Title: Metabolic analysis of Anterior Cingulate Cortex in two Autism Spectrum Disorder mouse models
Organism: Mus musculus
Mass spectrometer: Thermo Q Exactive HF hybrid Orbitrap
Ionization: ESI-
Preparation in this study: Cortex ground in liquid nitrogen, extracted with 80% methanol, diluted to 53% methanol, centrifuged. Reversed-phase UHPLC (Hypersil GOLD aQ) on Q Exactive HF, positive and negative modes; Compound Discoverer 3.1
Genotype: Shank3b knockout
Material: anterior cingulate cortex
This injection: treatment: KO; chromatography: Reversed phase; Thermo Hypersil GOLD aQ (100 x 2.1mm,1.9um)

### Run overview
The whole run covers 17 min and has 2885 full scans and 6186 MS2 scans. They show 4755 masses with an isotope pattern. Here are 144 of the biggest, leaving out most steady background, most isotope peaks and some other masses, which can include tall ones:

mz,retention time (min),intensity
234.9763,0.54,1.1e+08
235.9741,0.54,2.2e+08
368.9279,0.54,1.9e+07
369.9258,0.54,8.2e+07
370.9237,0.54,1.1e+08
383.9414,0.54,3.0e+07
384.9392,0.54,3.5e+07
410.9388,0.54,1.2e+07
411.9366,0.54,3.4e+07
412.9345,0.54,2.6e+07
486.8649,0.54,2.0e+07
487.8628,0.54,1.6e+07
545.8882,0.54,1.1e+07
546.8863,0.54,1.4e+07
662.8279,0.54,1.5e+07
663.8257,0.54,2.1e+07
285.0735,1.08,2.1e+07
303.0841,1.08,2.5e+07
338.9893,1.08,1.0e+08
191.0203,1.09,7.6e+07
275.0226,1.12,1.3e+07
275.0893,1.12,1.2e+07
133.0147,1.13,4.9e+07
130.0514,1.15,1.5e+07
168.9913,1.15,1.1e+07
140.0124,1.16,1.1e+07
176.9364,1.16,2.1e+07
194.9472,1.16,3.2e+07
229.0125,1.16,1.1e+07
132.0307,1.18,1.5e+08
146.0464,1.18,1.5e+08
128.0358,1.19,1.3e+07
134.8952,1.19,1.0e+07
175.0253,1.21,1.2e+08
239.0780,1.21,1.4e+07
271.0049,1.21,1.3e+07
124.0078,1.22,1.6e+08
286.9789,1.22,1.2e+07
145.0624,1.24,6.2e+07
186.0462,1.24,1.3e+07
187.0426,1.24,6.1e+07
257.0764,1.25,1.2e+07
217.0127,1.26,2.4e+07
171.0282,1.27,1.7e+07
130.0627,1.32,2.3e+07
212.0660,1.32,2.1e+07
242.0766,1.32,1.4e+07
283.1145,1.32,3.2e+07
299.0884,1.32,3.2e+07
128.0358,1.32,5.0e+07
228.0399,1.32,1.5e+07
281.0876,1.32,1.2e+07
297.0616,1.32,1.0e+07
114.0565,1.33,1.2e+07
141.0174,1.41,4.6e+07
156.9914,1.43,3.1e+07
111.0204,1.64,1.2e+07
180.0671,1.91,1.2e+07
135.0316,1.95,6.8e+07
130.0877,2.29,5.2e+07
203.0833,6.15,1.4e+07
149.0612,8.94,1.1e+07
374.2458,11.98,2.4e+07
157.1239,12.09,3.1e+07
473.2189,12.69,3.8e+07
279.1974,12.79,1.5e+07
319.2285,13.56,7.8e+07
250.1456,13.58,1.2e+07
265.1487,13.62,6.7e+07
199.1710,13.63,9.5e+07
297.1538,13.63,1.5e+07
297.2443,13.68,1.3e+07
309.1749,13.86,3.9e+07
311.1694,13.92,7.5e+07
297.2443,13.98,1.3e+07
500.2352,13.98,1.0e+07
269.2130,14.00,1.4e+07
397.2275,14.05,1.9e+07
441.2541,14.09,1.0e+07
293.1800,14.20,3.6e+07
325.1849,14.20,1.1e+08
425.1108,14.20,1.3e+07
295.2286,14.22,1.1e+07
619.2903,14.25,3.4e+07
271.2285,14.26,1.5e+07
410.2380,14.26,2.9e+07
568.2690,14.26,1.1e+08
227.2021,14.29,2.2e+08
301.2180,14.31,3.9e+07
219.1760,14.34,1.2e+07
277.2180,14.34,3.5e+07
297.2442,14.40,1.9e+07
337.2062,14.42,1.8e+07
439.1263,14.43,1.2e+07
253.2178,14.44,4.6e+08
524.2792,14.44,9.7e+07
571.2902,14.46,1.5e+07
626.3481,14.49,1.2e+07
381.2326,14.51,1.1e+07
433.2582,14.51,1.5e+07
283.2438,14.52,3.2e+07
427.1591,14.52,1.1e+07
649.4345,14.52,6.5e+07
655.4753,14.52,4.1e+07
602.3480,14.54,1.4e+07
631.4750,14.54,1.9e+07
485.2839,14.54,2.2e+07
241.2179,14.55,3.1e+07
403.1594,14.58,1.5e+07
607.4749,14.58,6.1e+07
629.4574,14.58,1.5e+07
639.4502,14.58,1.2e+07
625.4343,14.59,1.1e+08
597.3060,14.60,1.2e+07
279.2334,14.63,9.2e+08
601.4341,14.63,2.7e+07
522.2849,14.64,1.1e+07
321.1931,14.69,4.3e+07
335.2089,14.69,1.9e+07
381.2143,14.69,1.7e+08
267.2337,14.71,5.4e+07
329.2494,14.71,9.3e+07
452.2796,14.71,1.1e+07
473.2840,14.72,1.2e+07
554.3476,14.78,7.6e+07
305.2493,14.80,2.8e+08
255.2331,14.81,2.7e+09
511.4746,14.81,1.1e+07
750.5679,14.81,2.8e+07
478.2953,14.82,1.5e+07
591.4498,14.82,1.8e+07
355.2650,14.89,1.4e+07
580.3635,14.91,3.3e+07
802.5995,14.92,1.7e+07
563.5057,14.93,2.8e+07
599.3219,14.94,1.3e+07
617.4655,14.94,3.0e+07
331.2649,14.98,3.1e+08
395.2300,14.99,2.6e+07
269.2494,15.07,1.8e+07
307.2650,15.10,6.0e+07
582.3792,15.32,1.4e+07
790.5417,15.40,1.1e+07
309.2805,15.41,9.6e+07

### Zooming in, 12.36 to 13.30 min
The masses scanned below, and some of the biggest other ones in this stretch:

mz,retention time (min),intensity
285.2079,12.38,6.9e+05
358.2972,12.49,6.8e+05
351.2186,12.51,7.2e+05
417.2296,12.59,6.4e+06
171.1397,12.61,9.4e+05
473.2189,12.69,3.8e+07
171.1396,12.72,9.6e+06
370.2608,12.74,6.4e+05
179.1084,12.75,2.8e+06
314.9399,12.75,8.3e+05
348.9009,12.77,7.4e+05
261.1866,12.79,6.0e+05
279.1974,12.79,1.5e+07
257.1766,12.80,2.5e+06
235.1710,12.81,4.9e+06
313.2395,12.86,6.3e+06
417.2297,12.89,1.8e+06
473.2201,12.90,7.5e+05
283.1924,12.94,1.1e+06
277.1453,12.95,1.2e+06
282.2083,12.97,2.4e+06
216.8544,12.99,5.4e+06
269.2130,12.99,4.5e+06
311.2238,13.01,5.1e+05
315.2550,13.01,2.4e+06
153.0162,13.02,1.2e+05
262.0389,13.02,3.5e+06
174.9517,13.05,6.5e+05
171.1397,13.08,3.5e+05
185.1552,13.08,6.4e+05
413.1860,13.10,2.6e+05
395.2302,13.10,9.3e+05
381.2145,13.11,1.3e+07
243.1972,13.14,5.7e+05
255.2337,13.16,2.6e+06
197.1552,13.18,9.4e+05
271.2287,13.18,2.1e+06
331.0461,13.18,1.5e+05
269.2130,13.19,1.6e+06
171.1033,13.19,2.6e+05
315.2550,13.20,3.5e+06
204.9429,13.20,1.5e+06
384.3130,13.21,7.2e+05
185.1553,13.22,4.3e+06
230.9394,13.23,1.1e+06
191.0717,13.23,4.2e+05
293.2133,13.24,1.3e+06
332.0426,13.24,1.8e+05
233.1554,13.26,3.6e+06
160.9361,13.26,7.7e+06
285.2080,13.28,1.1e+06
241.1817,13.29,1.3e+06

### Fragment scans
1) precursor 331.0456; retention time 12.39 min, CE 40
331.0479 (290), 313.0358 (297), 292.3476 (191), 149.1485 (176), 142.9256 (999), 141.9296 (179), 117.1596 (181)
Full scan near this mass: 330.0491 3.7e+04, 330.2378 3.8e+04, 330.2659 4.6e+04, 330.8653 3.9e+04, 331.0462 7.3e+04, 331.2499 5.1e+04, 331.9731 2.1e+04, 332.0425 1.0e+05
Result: Formula candidates: C16H16BrN2O- 0.55. If right, neutral C16H17BrN2O, [M-H]-. Assuming C16H16BrN2O-: peaks explained: 313.0358 C16H14BrN2-, 142.9256 C3BrN2-, 141.9296 C4HBrN-. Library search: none. The spectrum may be mixed.

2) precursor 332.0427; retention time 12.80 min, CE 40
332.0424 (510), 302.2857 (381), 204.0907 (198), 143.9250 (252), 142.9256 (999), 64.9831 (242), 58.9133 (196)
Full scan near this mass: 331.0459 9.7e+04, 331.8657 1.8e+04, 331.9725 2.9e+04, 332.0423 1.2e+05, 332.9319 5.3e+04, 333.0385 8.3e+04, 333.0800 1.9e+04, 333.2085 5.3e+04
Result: Reads as inorganic or metal-containing ion. Confidence 0.65.

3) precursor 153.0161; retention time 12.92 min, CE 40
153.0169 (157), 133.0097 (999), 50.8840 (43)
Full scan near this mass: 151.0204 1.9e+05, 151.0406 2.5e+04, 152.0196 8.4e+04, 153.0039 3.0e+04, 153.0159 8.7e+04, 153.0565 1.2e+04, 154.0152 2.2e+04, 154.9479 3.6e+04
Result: C8H3F2O-; most likely C8H4F2O as [M-H]-. No structure assigned. A better scan would help confirm this. Confidence 0.70.

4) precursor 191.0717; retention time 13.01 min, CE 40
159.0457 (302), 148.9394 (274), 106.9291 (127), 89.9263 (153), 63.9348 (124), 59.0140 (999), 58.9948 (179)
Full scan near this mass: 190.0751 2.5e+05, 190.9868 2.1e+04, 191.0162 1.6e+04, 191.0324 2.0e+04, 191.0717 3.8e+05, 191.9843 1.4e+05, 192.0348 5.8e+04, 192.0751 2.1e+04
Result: Mass differences fit CH4O to 159.0457. Formula candidates: C11H11O3- 0.73. If right, neutral C11H12O3, [M-H]-. Assuming C11H11O3-: fragments: 159.0457 C10H7O2-, 59.0140 C2H3O2-. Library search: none.

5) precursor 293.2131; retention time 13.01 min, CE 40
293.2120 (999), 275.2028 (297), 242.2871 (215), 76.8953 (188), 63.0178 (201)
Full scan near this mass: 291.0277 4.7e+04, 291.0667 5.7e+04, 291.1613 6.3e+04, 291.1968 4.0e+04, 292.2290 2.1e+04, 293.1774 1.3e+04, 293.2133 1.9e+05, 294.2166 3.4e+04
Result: The ion is C18H29O3-.

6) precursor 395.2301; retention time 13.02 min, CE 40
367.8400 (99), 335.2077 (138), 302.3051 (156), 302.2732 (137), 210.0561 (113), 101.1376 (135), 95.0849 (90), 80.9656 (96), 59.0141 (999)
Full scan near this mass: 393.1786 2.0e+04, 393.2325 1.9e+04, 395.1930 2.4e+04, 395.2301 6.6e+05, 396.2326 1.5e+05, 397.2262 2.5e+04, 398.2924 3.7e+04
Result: Ion formula probably C18H35O9-. A better scan would help confirm this. Confidence 0.72.
Peak formulas, by exact mass:
59.0141 C2H3O2-
335.2077 C16H31O7-

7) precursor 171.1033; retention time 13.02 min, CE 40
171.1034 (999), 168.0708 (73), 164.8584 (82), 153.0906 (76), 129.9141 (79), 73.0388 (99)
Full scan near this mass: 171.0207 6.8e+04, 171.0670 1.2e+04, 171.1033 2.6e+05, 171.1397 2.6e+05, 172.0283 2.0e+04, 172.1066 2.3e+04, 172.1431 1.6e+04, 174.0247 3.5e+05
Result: The ion is C9H15O3-. The spectrum may be mixed.

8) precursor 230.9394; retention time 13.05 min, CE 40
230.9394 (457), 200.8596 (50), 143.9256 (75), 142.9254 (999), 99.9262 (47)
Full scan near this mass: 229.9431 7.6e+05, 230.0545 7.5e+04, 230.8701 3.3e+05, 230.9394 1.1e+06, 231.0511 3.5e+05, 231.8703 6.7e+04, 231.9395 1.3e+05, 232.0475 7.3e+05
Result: Reads as inorganic or metal-containing ion. Confidence 0.80.

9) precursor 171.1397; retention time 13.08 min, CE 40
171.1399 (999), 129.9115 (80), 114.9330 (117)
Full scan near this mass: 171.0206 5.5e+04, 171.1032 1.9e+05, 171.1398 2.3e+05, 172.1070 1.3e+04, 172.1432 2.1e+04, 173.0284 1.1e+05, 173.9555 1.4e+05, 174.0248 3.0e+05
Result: Ion formula probably C10H19O2-. A better scan would help confirm this. The spectrum may be mixed.

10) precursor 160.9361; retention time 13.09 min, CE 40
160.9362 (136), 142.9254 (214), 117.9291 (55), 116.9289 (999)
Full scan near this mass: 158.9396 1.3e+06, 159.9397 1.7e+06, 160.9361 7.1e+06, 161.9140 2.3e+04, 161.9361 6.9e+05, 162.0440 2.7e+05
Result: Reads as inorganic or metal-containing ion. Confidence 0.80.

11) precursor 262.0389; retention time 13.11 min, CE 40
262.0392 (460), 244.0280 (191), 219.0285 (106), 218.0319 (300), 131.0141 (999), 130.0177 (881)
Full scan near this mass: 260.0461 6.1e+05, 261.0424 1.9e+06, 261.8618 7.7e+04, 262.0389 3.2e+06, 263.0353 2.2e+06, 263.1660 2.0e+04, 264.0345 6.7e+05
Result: Reads as metal adduct ion. Confidence 0.60.

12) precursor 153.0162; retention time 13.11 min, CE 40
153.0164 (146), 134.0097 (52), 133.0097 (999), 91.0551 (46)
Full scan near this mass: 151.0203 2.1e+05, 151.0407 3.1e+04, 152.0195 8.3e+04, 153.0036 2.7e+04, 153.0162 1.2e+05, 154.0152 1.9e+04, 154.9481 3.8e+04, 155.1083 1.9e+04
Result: Ion formula probably C8H3F2O-. Confidence 0.58.

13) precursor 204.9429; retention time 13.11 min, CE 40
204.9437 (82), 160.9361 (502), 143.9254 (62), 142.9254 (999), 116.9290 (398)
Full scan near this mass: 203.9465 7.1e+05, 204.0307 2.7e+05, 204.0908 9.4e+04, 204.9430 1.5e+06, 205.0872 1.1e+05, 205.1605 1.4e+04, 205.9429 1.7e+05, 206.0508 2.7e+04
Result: Reads as inorganic or metal-containing ion. Confidence 0.80.

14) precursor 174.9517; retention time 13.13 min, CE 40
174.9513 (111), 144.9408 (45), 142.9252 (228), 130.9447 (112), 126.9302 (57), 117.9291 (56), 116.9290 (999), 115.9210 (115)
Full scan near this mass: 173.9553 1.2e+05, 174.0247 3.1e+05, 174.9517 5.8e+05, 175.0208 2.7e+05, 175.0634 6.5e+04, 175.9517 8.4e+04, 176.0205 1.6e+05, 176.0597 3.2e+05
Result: Reads as inorganic or metal-containing ion. Confidence 0.80.

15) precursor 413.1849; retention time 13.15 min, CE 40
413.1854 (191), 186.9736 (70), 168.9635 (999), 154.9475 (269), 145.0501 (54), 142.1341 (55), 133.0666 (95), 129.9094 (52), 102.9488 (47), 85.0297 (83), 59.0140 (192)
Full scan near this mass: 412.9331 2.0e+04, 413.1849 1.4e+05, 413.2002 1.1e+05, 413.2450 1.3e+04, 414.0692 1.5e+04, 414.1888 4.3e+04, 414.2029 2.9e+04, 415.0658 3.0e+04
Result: No confident formula. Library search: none.

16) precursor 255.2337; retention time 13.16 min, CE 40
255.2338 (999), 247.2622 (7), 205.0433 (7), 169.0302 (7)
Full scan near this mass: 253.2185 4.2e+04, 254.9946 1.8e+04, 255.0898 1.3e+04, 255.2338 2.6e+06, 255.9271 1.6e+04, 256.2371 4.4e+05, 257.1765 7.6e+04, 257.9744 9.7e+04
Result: The ion is C16H31O2-.

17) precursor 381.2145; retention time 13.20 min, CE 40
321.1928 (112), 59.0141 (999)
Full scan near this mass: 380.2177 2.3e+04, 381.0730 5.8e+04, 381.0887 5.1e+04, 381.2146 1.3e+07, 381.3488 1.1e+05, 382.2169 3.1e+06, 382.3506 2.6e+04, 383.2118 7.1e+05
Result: Mass differences fit C2H4O2 to 321.1928. Formula candidates: C17H33O9- 0.60; C18H37O4S2- 0.23. Assuming C17H33O9-: fragments: 321.1928 C15H29O7-, 59.0141 C2H3O2-. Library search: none.

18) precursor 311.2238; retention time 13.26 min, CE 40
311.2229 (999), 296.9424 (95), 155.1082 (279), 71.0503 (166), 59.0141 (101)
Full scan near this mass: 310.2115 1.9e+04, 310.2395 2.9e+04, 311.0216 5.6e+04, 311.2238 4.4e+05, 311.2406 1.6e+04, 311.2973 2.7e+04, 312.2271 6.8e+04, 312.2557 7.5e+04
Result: The ion is C18H31O4-. Confidence 0.99.
Peak formulas, by exact mass:
59.0141 C2H3O2-
71.0503 C4H7O-
155.1082 C9H15O2-
311.2229 precursor

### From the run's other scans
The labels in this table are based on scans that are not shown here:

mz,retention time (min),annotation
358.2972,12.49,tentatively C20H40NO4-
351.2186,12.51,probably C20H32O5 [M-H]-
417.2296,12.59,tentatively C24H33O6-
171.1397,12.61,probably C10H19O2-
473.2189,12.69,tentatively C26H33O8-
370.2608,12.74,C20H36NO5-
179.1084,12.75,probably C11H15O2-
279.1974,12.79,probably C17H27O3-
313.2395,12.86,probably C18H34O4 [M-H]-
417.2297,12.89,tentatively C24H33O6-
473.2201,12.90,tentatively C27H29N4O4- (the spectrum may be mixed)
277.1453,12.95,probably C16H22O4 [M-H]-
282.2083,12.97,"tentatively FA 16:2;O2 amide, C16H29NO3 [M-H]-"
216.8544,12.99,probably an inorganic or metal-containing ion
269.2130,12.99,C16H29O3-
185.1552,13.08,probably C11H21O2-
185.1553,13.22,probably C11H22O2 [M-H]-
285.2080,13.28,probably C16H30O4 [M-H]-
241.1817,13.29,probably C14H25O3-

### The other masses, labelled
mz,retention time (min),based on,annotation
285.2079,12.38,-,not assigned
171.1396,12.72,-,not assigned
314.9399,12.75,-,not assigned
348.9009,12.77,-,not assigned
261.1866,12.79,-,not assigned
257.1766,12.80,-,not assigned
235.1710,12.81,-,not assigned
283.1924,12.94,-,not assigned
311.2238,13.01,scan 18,C18H31O4-
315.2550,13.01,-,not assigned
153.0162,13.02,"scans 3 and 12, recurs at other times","probably C8H4F2O [M-H]- (perhaps background, or a peak's tail)"
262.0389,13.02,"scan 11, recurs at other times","probably a metal adduct ion (perhaps background, or a peak's tail)"
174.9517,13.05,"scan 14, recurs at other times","probably an inorganic or metal-containing ion (perhaps background, or a peak's tail)"
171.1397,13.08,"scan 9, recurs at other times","tentatively C10H19O2- (the spectrum may be mixed) (perhaps background, or a peak's tail)"
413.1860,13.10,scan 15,not assigned
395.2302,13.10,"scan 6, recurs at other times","tentatively C18H35O9- (perhaps background, or a peak's tail)"
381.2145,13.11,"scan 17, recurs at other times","not assigned (perhaps background, or a peak's tail)"
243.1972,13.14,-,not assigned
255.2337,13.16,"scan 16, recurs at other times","probably C16H31O2- (perhaps background, or a peak's tail)"
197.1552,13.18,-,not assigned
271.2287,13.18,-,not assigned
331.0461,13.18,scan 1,not assigned
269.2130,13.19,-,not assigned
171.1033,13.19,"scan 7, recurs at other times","probably C9H15O3- (the spectrum may be mixed) (perhaps background, or a peak's tail)"
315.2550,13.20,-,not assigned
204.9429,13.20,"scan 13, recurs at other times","probably an inorganic or metal-containing ion (perhaps background, or a peak's tail)"
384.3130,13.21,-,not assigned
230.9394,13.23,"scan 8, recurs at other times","probably an inorganic or metal-containing ion (perhaps background, or a peak's tail)"
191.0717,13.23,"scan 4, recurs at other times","not assigned (perhaps background, or a peak's tail)"
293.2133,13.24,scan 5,probably C18H29O3-
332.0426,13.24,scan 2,probably an inorganic or metal-containing ion
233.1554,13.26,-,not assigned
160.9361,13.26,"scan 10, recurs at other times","probably an inorganic or metal-containing ion (perhaps background, or a peak's tail)"